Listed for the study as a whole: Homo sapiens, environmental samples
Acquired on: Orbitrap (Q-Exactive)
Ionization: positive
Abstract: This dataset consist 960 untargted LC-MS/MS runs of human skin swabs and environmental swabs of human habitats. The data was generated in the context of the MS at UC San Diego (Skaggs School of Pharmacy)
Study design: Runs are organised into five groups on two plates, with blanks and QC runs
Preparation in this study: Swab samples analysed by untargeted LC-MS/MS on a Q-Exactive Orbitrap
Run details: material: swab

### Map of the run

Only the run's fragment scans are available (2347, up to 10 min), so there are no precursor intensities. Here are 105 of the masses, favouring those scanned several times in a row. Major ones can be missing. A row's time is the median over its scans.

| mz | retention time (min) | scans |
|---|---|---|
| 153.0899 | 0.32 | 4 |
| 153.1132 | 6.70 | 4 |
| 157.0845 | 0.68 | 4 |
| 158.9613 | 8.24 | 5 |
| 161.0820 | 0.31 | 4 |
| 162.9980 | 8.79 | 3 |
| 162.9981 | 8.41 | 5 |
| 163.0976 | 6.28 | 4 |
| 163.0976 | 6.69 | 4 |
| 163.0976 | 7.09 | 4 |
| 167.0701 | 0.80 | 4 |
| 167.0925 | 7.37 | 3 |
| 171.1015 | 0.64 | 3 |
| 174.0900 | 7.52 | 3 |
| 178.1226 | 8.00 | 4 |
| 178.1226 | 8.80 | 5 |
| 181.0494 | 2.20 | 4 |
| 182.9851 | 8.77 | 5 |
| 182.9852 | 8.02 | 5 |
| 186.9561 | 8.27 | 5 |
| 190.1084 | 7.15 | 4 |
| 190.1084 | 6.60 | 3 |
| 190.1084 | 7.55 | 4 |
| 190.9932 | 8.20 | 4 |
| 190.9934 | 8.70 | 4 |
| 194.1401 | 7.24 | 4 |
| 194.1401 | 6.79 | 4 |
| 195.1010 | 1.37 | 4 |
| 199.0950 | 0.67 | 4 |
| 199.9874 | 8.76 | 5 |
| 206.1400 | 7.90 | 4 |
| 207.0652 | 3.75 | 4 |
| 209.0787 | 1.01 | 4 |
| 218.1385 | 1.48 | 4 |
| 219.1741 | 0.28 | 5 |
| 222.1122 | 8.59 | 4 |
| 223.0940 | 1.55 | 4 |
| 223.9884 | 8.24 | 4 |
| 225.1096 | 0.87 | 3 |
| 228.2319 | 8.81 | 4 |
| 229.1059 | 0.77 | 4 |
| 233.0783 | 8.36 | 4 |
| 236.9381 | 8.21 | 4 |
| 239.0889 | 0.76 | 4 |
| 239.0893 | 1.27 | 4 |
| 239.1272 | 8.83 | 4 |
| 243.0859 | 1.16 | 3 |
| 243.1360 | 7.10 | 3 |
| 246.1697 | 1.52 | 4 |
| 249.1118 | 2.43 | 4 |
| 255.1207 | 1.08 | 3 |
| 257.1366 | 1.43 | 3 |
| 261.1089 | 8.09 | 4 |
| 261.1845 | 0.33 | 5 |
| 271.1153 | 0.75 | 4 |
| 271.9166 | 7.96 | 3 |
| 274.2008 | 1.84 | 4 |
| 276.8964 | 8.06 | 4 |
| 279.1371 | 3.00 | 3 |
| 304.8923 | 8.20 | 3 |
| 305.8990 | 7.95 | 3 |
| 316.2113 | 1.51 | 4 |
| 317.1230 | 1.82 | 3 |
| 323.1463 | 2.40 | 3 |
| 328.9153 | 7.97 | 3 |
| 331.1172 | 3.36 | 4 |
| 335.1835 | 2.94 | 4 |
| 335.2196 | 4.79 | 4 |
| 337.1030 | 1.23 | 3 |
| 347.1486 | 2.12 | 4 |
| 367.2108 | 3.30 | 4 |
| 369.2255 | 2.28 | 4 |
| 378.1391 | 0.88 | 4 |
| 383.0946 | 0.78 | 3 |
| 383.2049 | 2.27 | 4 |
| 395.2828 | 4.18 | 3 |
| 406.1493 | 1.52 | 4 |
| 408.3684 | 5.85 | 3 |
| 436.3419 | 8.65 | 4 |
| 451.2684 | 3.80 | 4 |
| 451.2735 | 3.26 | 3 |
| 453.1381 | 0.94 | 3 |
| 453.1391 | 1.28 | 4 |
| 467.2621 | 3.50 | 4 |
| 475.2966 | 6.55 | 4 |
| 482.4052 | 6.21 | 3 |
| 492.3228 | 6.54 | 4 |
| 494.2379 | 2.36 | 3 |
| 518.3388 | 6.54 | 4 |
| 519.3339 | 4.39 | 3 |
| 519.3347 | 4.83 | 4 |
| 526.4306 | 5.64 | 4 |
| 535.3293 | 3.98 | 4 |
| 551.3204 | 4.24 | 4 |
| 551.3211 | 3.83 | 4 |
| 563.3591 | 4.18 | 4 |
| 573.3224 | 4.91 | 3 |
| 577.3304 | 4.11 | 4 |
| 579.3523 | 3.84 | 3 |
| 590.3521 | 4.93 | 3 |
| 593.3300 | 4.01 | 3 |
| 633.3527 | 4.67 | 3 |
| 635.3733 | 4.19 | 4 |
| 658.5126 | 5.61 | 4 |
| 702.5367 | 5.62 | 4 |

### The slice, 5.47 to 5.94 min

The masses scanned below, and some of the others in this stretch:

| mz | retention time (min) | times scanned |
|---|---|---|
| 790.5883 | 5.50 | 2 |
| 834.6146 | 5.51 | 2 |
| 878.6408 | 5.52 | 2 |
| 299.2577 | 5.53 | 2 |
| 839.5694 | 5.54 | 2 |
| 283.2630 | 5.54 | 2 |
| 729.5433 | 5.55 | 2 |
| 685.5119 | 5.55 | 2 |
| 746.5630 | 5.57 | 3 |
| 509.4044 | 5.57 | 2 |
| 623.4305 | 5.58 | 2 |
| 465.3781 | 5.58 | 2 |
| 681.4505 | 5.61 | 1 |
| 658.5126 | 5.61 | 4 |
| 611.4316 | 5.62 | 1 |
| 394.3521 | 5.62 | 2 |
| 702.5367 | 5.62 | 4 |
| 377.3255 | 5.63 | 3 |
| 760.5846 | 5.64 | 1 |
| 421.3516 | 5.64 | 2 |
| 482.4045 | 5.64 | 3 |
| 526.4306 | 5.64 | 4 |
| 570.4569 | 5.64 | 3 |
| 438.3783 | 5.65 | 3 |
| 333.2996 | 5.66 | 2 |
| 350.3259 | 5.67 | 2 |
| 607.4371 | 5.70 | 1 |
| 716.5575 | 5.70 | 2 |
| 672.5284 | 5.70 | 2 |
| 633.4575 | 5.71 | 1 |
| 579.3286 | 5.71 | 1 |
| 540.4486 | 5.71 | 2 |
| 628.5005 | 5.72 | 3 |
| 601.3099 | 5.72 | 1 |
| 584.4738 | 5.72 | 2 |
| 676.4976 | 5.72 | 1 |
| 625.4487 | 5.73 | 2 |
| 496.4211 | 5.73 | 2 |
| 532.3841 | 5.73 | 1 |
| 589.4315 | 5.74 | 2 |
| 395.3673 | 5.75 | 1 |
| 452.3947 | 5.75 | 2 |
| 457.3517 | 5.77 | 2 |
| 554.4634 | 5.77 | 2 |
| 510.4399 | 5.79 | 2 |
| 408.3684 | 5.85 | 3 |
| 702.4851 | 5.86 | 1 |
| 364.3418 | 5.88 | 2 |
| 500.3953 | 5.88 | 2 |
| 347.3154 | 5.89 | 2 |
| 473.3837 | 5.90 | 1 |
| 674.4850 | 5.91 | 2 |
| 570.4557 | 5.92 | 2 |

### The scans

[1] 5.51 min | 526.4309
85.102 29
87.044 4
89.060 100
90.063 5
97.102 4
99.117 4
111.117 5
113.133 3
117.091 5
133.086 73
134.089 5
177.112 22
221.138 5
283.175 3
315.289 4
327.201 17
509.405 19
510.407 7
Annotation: Likely formula C27H56O8 ([M+NH4]+, ion C27H60NO8+). Confidence 0.95. Likely class: Organooxygen compounds.
Peaks:
  m/z 509.405 C27H57O8+ (NH3 lost)
  m/z 327.201 C14H31O8+
  m/z 117.091 C6H13O2+
  m/z 111.117 C8H15+
  m/z 99.117 C7H15+
  m/z 97.102 C7H13+
  m/z 85.102 C6H13+
Structure candidates for C27H56O8 [M+NH4]+, most likely first:
  CCCCCCCCCCCCCOCCOCCOCCOCCOCCOCCOCCO (0.19)
  CCCCCCCCCCCC(C)OCCOCCOCCOCCOCCOCCOCCO (in silico) (0.10)
  something else (0.71)

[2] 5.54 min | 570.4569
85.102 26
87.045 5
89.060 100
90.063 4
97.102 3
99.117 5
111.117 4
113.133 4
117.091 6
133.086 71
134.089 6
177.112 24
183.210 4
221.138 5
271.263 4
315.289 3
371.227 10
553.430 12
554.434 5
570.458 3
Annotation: Level 3: related to the [M+NH4]+ ion of Polidocanol, CCCCCCCCCCCCOCCOCCOCCOCCOCCOCCOCCOCCOCCO, with -CH2O (-30.0106 Da). Ion C29H64NO9+, neutral C29H60O9. The formula is firmer than the structure.
Peaks:
  m/z 570.458 precursor
  m/z 553.430 C29H61O9+ (NH3 lost)
  m/z 371.227 C16H35O9+
  m/z 271.263 C17H35O2+
  m/z 221.138 C10H21O5+
  m/z 183.210 C13H27+
  m/z 177.112 C8H17O4+
  m/z 117.091 C6H13O2+
  m/z 113.133 C8H17+
  m/z 111.117 C8H15+
  m/z 99.117 C7H15+
  m/z 97.102 C7H13+
  m/z 89.060 C4H9O2+
  m/z 87.045 C4H7O2+
  m/z 85.102 C6H13+

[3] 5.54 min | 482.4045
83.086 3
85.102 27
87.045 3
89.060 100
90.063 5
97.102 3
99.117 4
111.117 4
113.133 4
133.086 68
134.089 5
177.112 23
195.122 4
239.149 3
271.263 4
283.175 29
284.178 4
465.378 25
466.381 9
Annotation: Likely formula C25H52O7 ([M+NH4]+, ion C25H56NO7+). Confidence 0.99. Likely class: Organooxygen compounds.
Peaks:
  m/z 465.378 C25H53O7+ (NH3 lost)
  m/z 283.175 C12H27O7+
  m/z 99.117 C7H15+
  m/z 85.102 C6H13+

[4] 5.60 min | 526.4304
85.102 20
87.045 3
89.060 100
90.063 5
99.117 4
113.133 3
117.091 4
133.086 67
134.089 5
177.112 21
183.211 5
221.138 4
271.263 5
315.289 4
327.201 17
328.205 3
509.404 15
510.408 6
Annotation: Likely formula C27H56O8 ([M+NH4]+, ion C27H60NO8+). Confidence 0.95. Likely class: Organooxygen compounds.
Peaks:
  m/z 509.404 C27H57O8+ (NH3 lost)
  m/z 327.201 C14H31O8+
  m/z 271.263 C17H35O2+
  m/z 183.211 C13H27+
  m/z 117.091 C6H13O2+
  m/z 85.102 C6H13+
Structure candidates for C27H56O8 [M+NH4]+, most likely first:
  CCCCCCCCCCCCCOCCOCCOCCOCCOCCOCCOCCO (0.19)
  CCCCCCCCCCCC(C)OCCOCCOCCOCCOCCOCCOCCO (in silico) (0.10)
  something else (0.71)

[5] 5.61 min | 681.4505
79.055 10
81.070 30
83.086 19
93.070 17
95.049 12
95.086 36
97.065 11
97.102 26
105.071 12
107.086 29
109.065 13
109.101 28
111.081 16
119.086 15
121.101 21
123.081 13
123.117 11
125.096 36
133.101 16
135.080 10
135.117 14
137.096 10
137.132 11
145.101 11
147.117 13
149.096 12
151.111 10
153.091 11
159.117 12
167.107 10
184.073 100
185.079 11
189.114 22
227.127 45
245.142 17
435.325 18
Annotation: Candidate ion formulas, none certain: C45H61O5+ 0.82. If right, neutral C45H60O5, [M+H]+. Under C45H61O5+: fragment formulas: 435.325 C30H43O2+, 227.127 C12H19O4+, 167.107 C10H15O2+, 159.117 C12H15+, 151.111 C10H15O+, 147.117 C11H15+, 145.101 C11H13+, 137.132 C10H17+, 137.096 C9H13O+, 135.117 C10H15+, 123.117 C9H15+, 119.086 C9H11+, 111.081 C7H11O+, 109.101 C8H13+, 109.065 C7H9O+, 107.086 C8H11+, 97.102 C7H13+, 97.065 C6H9O+, 95.086 C7H11+, 95.049 C6H7O+, 93.070 C7H9+, 83.086 C6H11+, 81.070 C6H9+, 79.055 C6H7+.

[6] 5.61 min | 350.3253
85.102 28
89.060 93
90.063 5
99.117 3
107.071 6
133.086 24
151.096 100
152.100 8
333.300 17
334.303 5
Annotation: [M+NH4]+ of C19H40O4; a weak lead is 2-[2-(2-tridecoxyethoxy)ethoxy]ethanol, CCCCCCCCCCCCCOCCOCCOCCO or something close to it. Confidence 0.56. Likely class: Organooxygen compounds.
Peaks:
  m/z 333.300 C19H41O4+ (NH3 lost)
  m/z 151.096 C6H15O4+
  m/z 107.071 C4H11O3+
  m/z 85.102 C6H13+

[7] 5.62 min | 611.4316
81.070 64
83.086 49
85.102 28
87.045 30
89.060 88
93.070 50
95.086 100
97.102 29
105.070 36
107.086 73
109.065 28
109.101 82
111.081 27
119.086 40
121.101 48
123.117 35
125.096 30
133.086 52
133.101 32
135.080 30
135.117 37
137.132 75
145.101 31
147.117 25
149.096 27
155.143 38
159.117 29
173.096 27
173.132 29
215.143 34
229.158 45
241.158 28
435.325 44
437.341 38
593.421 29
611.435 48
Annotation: The ion is C38H59O6+. This scan alone may not settle the call. Confidence 0.91.
Peaks:
  m/z 611.435 precursor
  m/z 593.421 C38H57O5+ (H2O lost)
  m/z 437.341 C30H45O2+
  m/z 435.325 C30H43O2+
  m/z 241.158 C17H21O+
  m/z 229.158 C16H21O+
  m/z 215.143 C15H19O+
  m/z 173.132 C13H17+
  m/z 173.096 C12H13O+
  m/z 159.117 C12H15+
  m/z 155.143 C10H19O+
  m/z 147.117 C11H15+
  m/z 145.101 C11H13+
  m/z 137.132 C10H17+
  m/z 135.117 C10H15+
  m/z 123.117 C9H15+
  m/z 119.086 C9H11+
  m/z 111.081 C7H11O+
  m/z 109.101 C8H13+
  m/z 109.065 C7H9O+
  m/z 107.086 C8H11+
  m/z 105.070 C8H9+
  m/z 97.102 C7H13+
  m/z 95.086 C7H11+
  m/z 93.070 C7H9+
  m/z 87.045 C4H7O2+
  m/z 85.102 C6H13+
  m/z 83.086 C6H11+
  m/z 81.070 C6H9+

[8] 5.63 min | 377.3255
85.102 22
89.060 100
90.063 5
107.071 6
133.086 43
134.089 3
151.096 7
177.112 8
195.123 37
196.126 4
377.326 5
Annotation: The ion is C21H45O5+. Confidence 1.00. Likely class: Organooxygen compounds.
Peaks:
  m/z 377.326 precursor
  m/z 195.123 C8H19O5+
  m/z 151.096 C6H15O4+
  m/z 107.071 C4H11O3+
  m/z 85.102 C6H13+

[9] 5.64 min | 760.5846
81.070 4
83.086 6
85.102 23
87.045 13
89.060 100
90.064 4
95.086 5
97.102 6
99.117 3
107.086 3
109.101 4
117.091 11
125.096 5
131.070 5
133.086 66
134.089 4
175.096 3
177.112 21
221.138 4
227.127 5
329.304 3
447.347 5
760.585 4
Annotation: Fragments with one fitting formula: 117.091 C6H13O2+, 97.102 C7H13+, 95.086 C7H11+, 89.060 C4H9O2+, 87.045 C4H7O2+, 85.102 C6H13+, 83.086 C6H11+. Possible markers: 89.060 (polyethylene glycol unit).

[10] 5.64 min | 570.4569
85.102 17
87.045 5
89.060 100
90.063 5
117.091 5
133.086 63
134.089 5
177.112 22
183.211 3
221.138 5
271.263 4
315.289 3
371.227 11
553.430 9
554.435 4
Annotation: Level 3: related to the [M+NH4]+ ion of Polidocanol, CCCCCCCCCCCCOCCOCCOCCOCCOCCOCCOCCOCCOCCO, with -CH2O (-30.0106 Da). Formula C29H60O9, [M+NH4]+. Treat the relationship as a lead only.
Peaks:
  m/z 553.430 C29H61O9+ (NH3 lost)
  m/z 371.227 C16H35O9+
  m/z 271.263 C17H35O2+
  m/z 221.138 C10H21O5+
  m/z 183.211 C13H27+
  m/z 177.112 C8H17O4+
  m/z 117.091 C6H13O2+
  m/z 89.060 C4H9O2+
  m/z 87.045 C4H7O2+
  m/z 85.102 C6H13+

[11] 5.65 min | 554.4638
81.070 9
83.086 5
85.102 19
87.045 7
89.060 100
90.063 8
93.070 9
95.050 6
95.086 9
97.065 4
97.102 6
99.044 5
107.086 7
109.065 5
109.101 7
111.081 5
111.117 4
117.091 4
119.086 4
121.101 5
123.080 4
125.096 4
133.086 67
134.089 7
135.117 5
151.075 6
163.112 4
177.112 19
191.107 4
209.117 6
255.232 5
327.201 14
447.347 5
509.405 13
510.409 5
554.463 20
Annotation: Likely formula C29H60O8 ([M+NH4]+, ion C29H64NO8+). Confidence 0.91. Likely class: Organooxygen compounds.
Peaks:
  m/z 554.463 precursor
  m/z 509.405 C27H57O8+ (C2H7N lost)
  m/z 327.201 C14H31O8+
  m/z 255.232 C16H31O2+
  m/z 209.117 C12H17O3+
  m/z 191.107 C12H15O2+
  m/z 163.112 C11H15O+
  m/z 151.075 C9H11O2+
  m/z 135.117 C10H15+
  m/z 117.091 C6H13O2+
  m/z 111.081 C7H11O+
  m/z 109.101 C8H13+
  m/z 109.065 C7H9O+
  m/z 107.086 C8H11+
  m/z 99.044 C5H7O2+
  m/z 97.102 C7H13+
  m/z 97.065 C6H9O+
  m/z 95.086 C7H11+
  m/z 95.050 C6H7O+
  m/z 93.070 C7H9+
  m/z 87.045 C4H7O2+
  m/z 85.102 C6H13+
  m/z 83.086 C6H11+
  m/z 81.070 C6H9+
Structure candidates for C29H60O8 [M+NH4]+, most likely first:
  CCCCCCCCCCCCCCCOCCOCCOCCOCCOCCOCCOCCO (0.48)
  something else (0.52)

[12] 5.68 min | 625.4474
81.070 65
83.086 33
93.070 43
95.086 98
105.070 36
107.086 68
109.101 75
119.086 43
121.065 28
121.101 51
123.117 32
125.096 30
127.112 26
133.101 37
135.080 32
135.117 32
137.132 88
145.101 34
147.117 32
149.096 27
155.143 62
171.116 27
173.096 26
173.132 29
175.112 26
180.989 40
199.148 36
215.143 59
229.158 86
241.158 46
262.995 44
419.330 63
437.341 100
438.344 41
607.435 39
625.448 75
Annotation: Ion formula probably C39H61O6+. This scan alone may not settle the call. Confidence 0.84.
Peaks:
  m/z 625.448 precursor
  m/z 607.435 C39H59O5+ (H2O lost)
  m/z 437.341 C30H45O2+
  m/z 419.330 C30H43O+
  m/z 241.158 C17H21O+
  m/z 229.158 C16H21O+
  m/z 215.143 C15H19O+
  m/z 199.148 C15H19+
  m/z 175.112 C12H15O+
  m/z 173.132 C13H17+
  m/z 173.096 C12H13O+
  m/z 171.116 C13H15+
  m/z 155.143 C10H19O+
  m/z 147.117 C11H15+
  m/z 145.101 C11H13+
  m/z 137.132 C10H17+
  m/z 135.117 C10H15+
  m/z 127.112 C8H15O+
  m/z 123.117 C9H15+
  m/z 121.065 C8H9O+
  m/z 119.086 C9H11+
  m/z 109.101 C8H13+
  m/z 107.086 C8H11+
  m/z 105.070 C8H9+
  m/z 95.086 C7H11+
  m/z 93.070 C7H9+
  m/z 83.086 C6H11+
  m/z 81.070 C6H9+

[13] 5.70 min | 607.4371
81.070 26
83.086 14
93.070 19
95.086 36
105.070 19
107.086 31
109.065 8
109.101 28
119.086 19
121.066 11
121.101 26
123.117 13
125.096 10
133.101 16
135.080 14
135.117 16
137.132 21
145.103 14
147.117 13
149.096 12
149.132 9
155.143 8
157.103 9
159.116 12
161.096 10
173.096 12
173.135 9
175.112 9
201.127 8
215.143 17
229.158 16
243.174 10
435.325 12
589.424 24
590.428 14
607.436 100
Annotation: Fragments with one fitting formula: 159.116 C12H15+, 155.143 C10H19O+, 149.132 C11H17+, 147.117 C11H15+, 137.132 C10H17+, 135.117 C10H15+, 123.117 C9H15+, 119.086 C9H11+, 109.101 C8H13+, 109.065 C7H9O+, 107.086 C8H11+, 105.070 C8H9+, 95.086 C7H11+, 93.070 C7H9+, 83.086 C6H11+, 81.070 C6H9+. Candidate ion formulas, none certain: C39H59O5+ 0.41.

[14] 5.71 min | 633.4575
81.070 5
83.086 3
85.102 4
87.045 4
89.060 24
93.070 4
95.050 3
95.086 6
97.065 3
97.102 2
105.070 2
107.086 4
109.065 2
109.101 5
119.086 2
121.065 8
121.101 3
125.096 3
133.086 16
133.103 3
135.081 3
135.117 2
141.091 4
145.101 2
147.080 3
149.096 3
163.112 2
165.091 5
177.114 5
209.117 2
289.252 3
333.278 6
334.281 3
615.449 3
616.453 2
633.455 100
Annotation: Precursor loses H2O to 615.449. Candidate ion formulas, none certain: C34H65O10+ 0.79. If right, neutral C34H64O10, [M+H]+. Under C34H65O10+: fragments: 615.449 C34H63O9+, 333.278 C22H37O2+, 289.252 C20H33O+, 209.117 C12H17O3+, 165.091 C10H13O2+, 163.112 C11H15O+, 147.080 C10H11O+, 145.101 C11H13+, 141.091 C8H13O2+, 135.117 C10H15+, 121.065 C8H9O+, 119.086 C9H11+, 109.101 C8H13+, 109.065 C7H9O+, 107.086 C8H11+, 105.070 C8H9+, 97.102 C7H13+, 97.065 C6H9O+, 95.086 C7H11+, 95.050 C6H7O+, 93.070 C7H9+, 87.045 C4H7O2+, 85.102 C6H13+, 83.086 C6H11+, 81.070 C6H9+.

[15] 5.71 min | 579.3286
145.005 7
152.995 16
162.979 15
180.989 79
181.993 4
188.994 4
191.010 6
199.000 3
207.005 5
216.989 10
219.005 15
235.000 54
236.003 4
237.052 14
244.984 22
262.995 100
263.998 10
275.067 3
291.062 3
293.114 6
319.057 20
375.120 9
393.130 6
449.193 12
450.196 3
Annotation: Ion formula probably C28H52O10P+. Confidence 0.67.
Peaks:
  m/z 449.193 C20H34O9P+
  m/z 393.130 C16H26O9P+
  m/z 293.114 C12H22O6P+
  m/z 262.995 C8H8O8P+
  m/z 244.984 C8H6O7P+
  m/z 237.052 C8H14O6P+
  m/z 235.000 C7H8O7P+
  m/z 219.005 C7H8O6P+
  m/z 216.989 C7H6O6P+
  m/z 207.005 C6H8O6P+
  m/z 191.010 C6H8O5P+
  m/z 188.994 C6H6O5P+
  m/z 180.989 C4H6O6P+
  m/z 162.979 C4H4O5P+
  m/z 152.995 C3H6O5P+
  m/z 145.005 C5H6O3P+

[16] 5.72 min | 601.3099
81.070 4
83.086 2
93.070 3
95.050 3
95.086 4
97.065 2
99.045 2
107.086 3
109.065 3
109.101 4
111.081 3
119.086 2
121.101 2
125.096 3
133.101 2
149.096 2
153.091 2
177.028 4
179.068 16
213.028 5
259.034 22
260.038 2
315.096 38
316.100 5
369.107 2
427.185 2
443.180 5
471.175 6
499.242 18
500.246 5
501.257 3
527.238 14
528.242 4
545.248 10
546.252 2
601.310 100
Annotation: Likely formula C28H51O10P ([M+Na]+, ion C28H51NaO10P+). This scan alone may not settle the call. Confidence 0.77.
Peaks:
  m/z 601.310 precursor
  m/z 545.248 C24H43NaO10P+ (C4H8 lost)
  m/z 527.238 C24H41NaO9P+ (C4H10O lost)
  m/z 501.257 C23H43NaO8P+
  m/z 499.242 C23H41NaO8P+
  m/z 471.175 C20H33NaO9P+
  m/z 443.180 C19H33NaO8P+
  m/z 427.185 C19H33NaO7P+
  m/z 369.107 C15H23NaO7P+
  m/z 315.096 C12H21NaO6P+
  m/z 259.034 C8H13NaO6P+
  m/z 213.028 C7H11NaO4P+
  m/z 179.068 C8H12NaO3+
  m/z 177.028 C4H11NaO4P+
  m/z 119.086 C9H11+
  m/z 111.081 C7H11O+
  m/z 109.101 C8H13+
  m/z 109.065 C7H9O+
  m/z 107.086 C8H11+
  m/z 99.045 C5H7O2+
  m/z 97.065 C6H9O+
  m/z 95.086 C7H11+
  m/z 95.050 C6H7O+
  m/z 93.070 C7H9+
  m/z 83.086 C6H11+
  m/z 81.070 C6H9+

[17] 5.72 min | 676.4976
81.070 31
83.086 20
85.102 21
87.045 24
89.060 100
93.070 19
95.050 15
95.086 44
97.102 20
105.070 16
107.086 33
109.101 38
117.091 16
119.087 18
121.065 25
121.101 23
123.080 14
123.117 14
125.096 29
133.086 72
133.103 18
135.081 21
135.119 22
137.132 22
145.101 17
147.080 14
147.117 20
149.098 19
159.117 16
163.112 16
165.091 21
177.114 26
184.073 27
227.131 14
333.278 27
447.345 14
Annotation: The ion is C36H70NO10+. Confidence 0.92. Likely class: Phenol ethers. This scan alone may not settle the call.
Peaks:
  m/z 333.278 C22H37O2+
  m/z 227.131 C15H17NO+•
  m/z 165.091 C10H13O2+
  m/z 163.112 C11H15O+
  m/z 159.117 C12H15+
  m/z 147.117 C11H15+
  m/z 147.080 C10H11O+
  m/z 145.101 C11H13+
  m/z 137.132 C10H17+
  m/z 123.117 C9H15+
  m/z 121.065 C8H9O+
  m/z 117.091 C6H13O2+
  m/z 109.101 C8H13+
  m/z 107.086 C8H11+
  m/z 105.070 C8H9+
  m/z 97.102 C7H13+
  m/z 95.086 C7H11+
  m/z 95.050 C6H7O+
  m/z 93.070 C7H9+
  m/z 87.045 C4H7O2+
  m/z 85.102 C6H13+
  m/z 83.086 C6H11+
  m/z 81.070 C6H9+

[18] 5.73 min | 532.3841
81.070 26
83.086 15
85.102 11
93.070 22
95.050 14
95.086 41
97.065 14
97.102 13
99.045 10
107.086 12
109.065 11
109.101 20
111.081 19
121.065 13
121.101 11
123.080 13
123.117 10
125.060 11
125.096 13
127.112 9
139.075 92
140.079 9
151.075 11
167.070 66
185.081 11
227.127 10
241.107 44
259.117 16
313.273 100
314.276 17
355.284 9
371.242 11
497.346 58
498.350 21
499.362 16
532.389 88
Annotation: Precursor loses H2O + NH3 to 497.346. Candidate ion formulas, none certain: C28H54NO8+ 0.76. Under C28H54NO8+: assigned product ions: 497.346 C28H49O7+, 371.242 C20H35O6+, 355.284 C21H39O4+, 313.273 C19H37O3+, 259.117 C12H19O6+, 241.107 C12H17O5+, 227.127 C12H19O4+, 185.081 C9H13O4+, 167.070 C9H11O3+, 151.075 C9H11O2+, 139.075 C8H11O2+, 127.112 C8H15O+, 125.060 C7H9O2+, 123.117 C9H15+, 121.065 C8H9O+, 111.081 C7H11O+, 109.101 C8H13+, 109.065 C7H9O+, 107.086 C8H11+, 99.045 C5H7O2+, 97.102 C7H13+, 97.065 C6H9O+, 95.086 C7H11+, 95.050 C6H7O+, 93.070 C7H9+, 85.102 C6H13+, 83.086 C6H11+, 81.070 C6H9+.

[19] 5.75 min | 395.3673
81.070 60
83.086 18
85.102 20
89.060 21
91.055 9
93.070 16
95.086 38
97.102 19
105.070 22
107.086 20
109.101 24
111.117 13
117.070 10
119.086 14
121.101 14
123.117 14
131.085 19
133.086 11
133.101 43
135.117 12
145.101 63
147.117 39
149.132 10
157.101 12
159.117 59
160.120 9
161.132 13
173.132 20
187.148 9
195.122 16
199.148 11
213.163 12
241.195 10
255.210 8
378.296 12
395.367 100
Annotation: Ion formula probably C29H47+. Confidence 0.88. Likely class: Steroids and steroid derivatives.
Peaks:
  m/z 395.367 precursor
  m/z 255.210 C19H27+
  m/z 241.195 C18H25+
  m/z 213.163 C16H21+
  m/z 199.148 C15H19+
  m/z 187.148 C14H19+
  m/z 173.132 C13H17+
  m/z 161.132 C12H17+
  m/z 159.117 C12H15+
  m/z 157.101 C12H13+
  m/z 149.132 C11H17+
  m/z 147.117 C11H15+
  m/z 145.101 C11H13+
  m/z 135.117 C10H15+
  m/z 131.085 C10H11+
  m/z 123.117 C9H15+
  m/z 119.086 C9H11+
  m/z 117.070 C9H9+
  m/z 111.117 C8H15+
  m/z 109.101 C8H13+
  m/z 107.086 C8H11+
  m/z 105.070 C8H9+
  m/z 97.102 C7H13+
  m/z 95.086 C7H11+
  m/z 93.070 C7H9+
  m/z 91.055 C7H7+
  m/z 85.102 C6H13+
  m/z 83.086 C6H11+
  m/z 81.070 C6H9+
Structure candidates, most likely first:
  Ikshusterol, CCC(CCC(C)C1CCC2C3C(O)C=C4CC(O)CCC4(C)C3CCC12C)C(C)C as [M+H-2H2O]+ (0.19)
  Stigmast-4-ene-3,6-diol, CCC(CCC(C)C1CCC2C3CC(O)C4=CC(O)CCC4(C)C3CCC12C)C(C)C as [M+H-2H2O]+ (0.04)
  CCC(CCC(C)C1CCC2C3C=CC4=CC=CCC4(C)C3CCC12C)C(C)C as [M+H]+ (0.04)
  something else (0.73)

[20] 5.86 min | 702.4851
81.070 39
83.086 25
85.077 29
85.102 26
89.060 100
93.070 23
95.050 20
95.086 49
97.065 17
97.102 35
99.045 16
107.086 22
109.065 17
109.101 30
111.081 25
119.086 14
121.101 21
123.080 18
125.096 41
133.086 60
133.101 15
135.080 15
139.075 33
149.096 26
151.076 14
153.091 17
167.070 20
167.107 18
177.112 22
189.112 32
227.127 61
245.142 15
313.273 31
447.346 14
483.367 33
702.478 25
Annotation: Fragments with one fitting formula: 151.076 C9H11O2+, 119.086 C9H11+, 111.081 C7H11O+, 109.101 C8H13+, 109.065 C7H9O+, 107.086 C8H11+, 97.102 C7H13+, 97.065 C6H9O+, 95.086 C7H11+, 95.050 C6H7O+, 93.070 C7H9+, 89.060 C4H9O2+, 85.102 C6H13+, 85.077 C4H9N2+, 83.086 C6H11+, 81.070 C6H9+. Possible markers: 89.060 (polyethylene glycol unit).

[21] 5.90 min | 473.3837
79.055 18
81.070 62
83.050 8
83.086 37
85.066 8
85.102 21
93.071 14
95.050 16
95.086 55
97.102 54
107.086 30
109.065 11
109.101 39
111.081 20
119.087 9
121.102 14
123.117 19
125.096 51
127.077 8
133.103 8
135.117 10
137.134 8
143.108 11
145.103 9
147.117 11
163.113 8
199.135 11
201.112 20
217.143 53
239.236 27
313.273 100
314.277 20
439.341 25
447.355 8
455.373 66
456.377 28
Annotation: Ion formula probably C27H53O6+.
Peaks:
  m/z 455.373 C27H51O5+ (H2O lost)
  m/z 439.341 C26H47O5+
  m/z 313.273 C19H37O3+
  m/z 239.236 C16H31O+
  m/z 217.143 C11H21O4+
  m/z 201.112 C10H17O4+
  m/z 147.117 C11H15+
  m/z 135.117 C10H15+
  m/z 123.117 C9H15+
  m/z 111.081 C7H11O+
  m/z 109.101 C8H13+
  m/z 109.065 C7H9O+
  m/z 107.086 C8H11+
  m/z 97.102 C7H13+
  m/z 95.086 C7H11+
  m/z 95.050 C6H7O+
  m/z 85.102 C6H13+
  m/z 83.086 C6H11+
  m/z 81.070 C6H9+
  m/z 79.055 C6H7+

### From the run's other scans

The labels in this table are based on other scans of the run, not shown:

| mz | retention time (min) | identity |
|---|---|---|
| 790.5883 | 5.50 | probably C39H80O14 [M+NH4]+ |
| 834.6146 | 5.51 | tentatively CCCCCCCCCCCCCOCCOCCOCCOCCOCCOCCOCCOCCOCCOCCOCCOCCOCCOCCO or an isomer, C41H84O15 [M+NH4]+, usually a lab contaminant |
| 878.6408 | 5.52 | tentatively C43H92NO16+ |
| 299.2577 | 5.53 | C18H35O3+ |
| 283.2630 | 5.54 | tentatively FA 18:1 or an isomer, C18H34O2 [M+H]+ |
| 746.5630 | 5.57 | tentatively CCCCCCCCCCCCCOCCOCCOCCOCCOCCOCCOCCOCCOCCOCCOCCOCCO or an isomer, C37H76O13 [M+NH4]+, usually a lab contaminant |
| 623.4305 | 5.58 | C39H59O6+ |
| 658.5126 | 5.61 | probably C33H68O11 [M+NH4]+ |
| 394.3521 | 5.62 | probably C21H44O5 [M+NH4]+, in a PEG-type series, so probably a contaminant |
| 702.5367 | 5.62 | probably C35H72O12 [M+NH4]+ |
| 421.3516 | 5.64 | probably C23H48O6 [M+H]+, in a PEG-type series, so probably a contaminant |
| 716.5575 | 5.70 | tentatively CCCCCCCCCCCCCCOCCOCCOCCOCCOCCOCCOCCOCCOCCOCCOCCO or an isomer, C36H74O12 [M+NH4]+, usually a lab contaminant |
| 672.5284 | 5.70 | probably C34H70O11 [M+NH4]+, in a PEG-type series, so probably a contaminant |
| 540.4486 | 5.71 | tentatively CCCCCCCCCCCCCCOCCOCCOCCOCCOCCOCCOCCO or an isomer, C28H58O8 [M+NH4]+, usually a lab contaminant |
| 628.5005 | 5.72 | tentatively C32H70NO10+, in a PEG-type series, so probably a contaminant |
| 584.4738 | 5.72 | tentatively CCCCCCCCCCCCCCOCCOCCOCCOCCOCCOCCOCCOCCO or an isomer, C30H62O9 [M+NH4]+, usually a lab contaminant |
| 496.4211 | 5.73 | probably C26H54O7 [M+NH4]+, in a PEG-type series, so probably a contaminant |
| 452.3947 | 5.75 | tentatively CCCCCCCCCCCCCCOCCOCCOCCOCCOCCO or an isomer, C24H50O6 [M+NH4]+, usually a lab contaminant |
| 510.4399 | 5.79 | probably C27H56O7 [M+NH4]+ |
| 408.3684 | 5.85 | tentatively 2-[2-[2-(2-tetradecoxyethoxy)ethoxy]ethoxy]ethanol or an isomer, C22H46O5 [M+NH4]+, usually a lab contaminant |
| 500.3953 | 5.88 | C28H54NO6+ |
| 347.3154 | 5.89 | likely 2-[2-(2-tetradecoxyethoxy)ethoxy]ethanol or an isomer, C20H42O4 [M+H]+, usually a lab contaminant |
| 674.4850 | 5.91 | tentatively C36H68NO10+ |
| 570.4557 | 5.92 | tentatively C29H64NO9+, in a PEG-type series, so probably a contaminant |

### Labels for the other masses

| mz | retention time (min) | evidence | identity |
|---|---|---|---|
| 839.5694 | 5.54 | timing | probably [M+Na]+ of the molecule that gives 834.6146 (C41H84O15), usually a lab contaminant |
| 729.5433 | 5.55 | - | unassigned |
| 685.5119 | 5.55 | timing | probably [M+H]+ of the molecule that gives 702.5367 (C35H72O12) |
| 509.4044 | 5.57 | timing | probably [M+H]+ of the molecule that gives 526.4306 (C27H56O8), in a PEG-type series, so probably a contaminant |
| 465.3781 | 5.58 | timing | probably [M+H]+ of the molecule that gives 482.4045 (C25H52O7), in a PEG-type series, so probably a contaminant |
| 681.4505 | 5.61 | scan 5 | unassigned |
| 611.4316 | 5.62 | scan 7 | probably C38H59O6+ |
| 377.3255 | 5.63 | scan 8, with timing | probably [M+H]+ of the molecule that gives 394.3521 (C21H44O5), in a PEG-type series, so probably a contaminant |
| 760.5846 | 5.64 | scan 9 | unassigned |
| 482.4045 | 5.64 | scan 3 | probably C25H52O7 [M+NH4]+, in a PEG-type series, so probably a contaminant |
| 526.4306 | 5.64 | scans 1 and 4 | probably C27H56O8 [M+NH4]+, in a PEG-type series, so probably a contaminant |
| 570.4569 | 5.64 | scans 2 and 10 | probably C29H60O9 [M+NH4]+, in a PEG-type series, so probably a contaminant |
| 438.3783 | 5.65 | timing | probably [M+NH4]+ of the molecule that gives 421.3516 (C23H48O6), in a PEG-type series, so probably a contaminant |
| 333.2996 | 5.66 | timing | probably [M+H]+ of the molecule that gives 350.3259 (tentatively 2-[2-(2-tridecoxyethoxy)ethoxy]ethanol or an isomer), usually a lab contaminant |
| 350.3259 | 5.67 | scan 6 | tentatively 2-[2-(2-tridecoxyethoxy)ethoxy]ethanol or an isomer, C19H40O4 [M+NH4]+, usually a lab contaminant |
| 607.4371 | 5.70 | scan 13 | unassigned |
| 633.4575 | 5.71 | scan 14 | unassigned |
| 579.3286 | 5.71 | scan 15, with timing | probably [M+H]+ of the molecule that gives 601.3099 (C28H51O10P) |
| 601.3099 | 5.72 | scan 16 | probably C28H51O10P [M+Na]+ |
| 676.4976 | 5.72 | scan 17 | probably C36H70NO10+ |
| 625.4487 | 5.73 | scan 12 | tentatively C39H61O6+ |
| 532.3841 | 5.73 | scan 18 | unassigned |
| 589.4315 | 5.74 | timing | probably [M+Na]+ of the molecule that gives 584.4738 (tentatively CCCCCCCCCCCCCCOCCOCCOCCOCCOCCOCCOCCOCCO or an isomer), usually a lab contaminant |
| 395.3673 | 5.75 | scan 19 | tentatively C29H47+ |
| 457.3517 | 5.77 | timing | probably [M+Na]+ of the molecule that gives 452.3947 (tentatively CCCCCCCCCCCCCCOCCOCCOCCOCCOCCO or an isomer), usually a lab contaminant |
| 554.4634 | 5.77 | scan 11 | probably C29H60O8 [M+NH4]+ |
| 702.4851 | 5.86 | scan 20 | unassigned |
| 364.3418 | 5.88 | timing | probably [M+NH4]+ of the molecule that gives 347.3154 (likely 2-[2-(2-tetradecoxyethoxy)ethoxy]ethanol or an isomer), usually a lab contaminant |
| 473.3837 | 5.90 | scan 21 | tentatively C27H53O6+ |

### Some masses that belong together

- At 5.51 min, 2 masses probably come from one molecule, tentatively CCCCCCCCCCCCCOCCOCCOCCOCCOCCOCCOCCOCCOCCOCCOCCOCCOCCOCCO or an isomer (C41H84O15), usually a lab contaminant: 834.6146 [M+NH4]+ and 839.5694 [M+Na]+.
- At 5.62 min, 2 masses probably come from one molecule, C21H44O5, in a PEG-type series, so probably a contaminant: 394.3521 [M+NH4]+ and 377.3255 [M+H]+.
- At 5.62 min, 2 masses probably come from one molecule, C35H72O12: 702.5367 [M+NH4]+ and 685.5119 [M+H]+.
- At 5.64 min, 2 masses probably come from one molecule, C23H48O6, in a PEG-type series, so probably a contaminant: 421.3516 [M+H]+ and 438.3783 [M+NH4]+.
- At 5.64 min, 2 masses probably come from one molecule, C25H52O7, in a PEG-type series, so probably a contaminant: 482.4045 [M+NH4]+ and 465.3781 [M+H]+.
- At 5.64 min, 2 masses probably come from one molecule, C27H56O8, in a PEG-type series, so probably a contaminant: 526.4306 [M+NH4]+ and 509.4044 [M+H]+.
- At 5.67 min, 2 masses probably come from one molecule, tentatively 2-[2-(2-tridecoxyethoxy)ethoxy]ethanol or an isomer (C19H40O4), usually a lab contaminant: 350.3259 [M+NH4]+ and 333.2996 [M+H]+.
- At 5.72 min, 2 masses probably come from one molecule, C28H51O10P: 601.3099 [M+Na]+ and 579.3286 [M+H]+.
- At 5.72 min, 2 masses probably come from one molecule, tentatively CCCCCCCCCCCCCCOCCOCCOCCOCCOCCOCCOCCOCCO or an isomer (C30H62O9), usually a lab contaminant: 584.4738 [M+NH4]+ and 589.4315 [M+Na]+.
- At 5.75 min, 2 masses probably come from one molecule, tentatively CCCCCCCCCCCCCCOCCOCCOCCOCCOCCO or an isomer (C24H50O6), usually a lab contaminant: 452.3947 [M+NH4]+ and 457.3517 [M+Na]+.
- At 5.89 min, 2 masses probably come from one molecule, likely 2-[2-(2-tetradecoxyethoxy)ethoxy]ethanol or an isomer (C20H42O4), usually a lab contaminant: 347.3154 [M+H]+ and 364.3418 [M+NH4]+.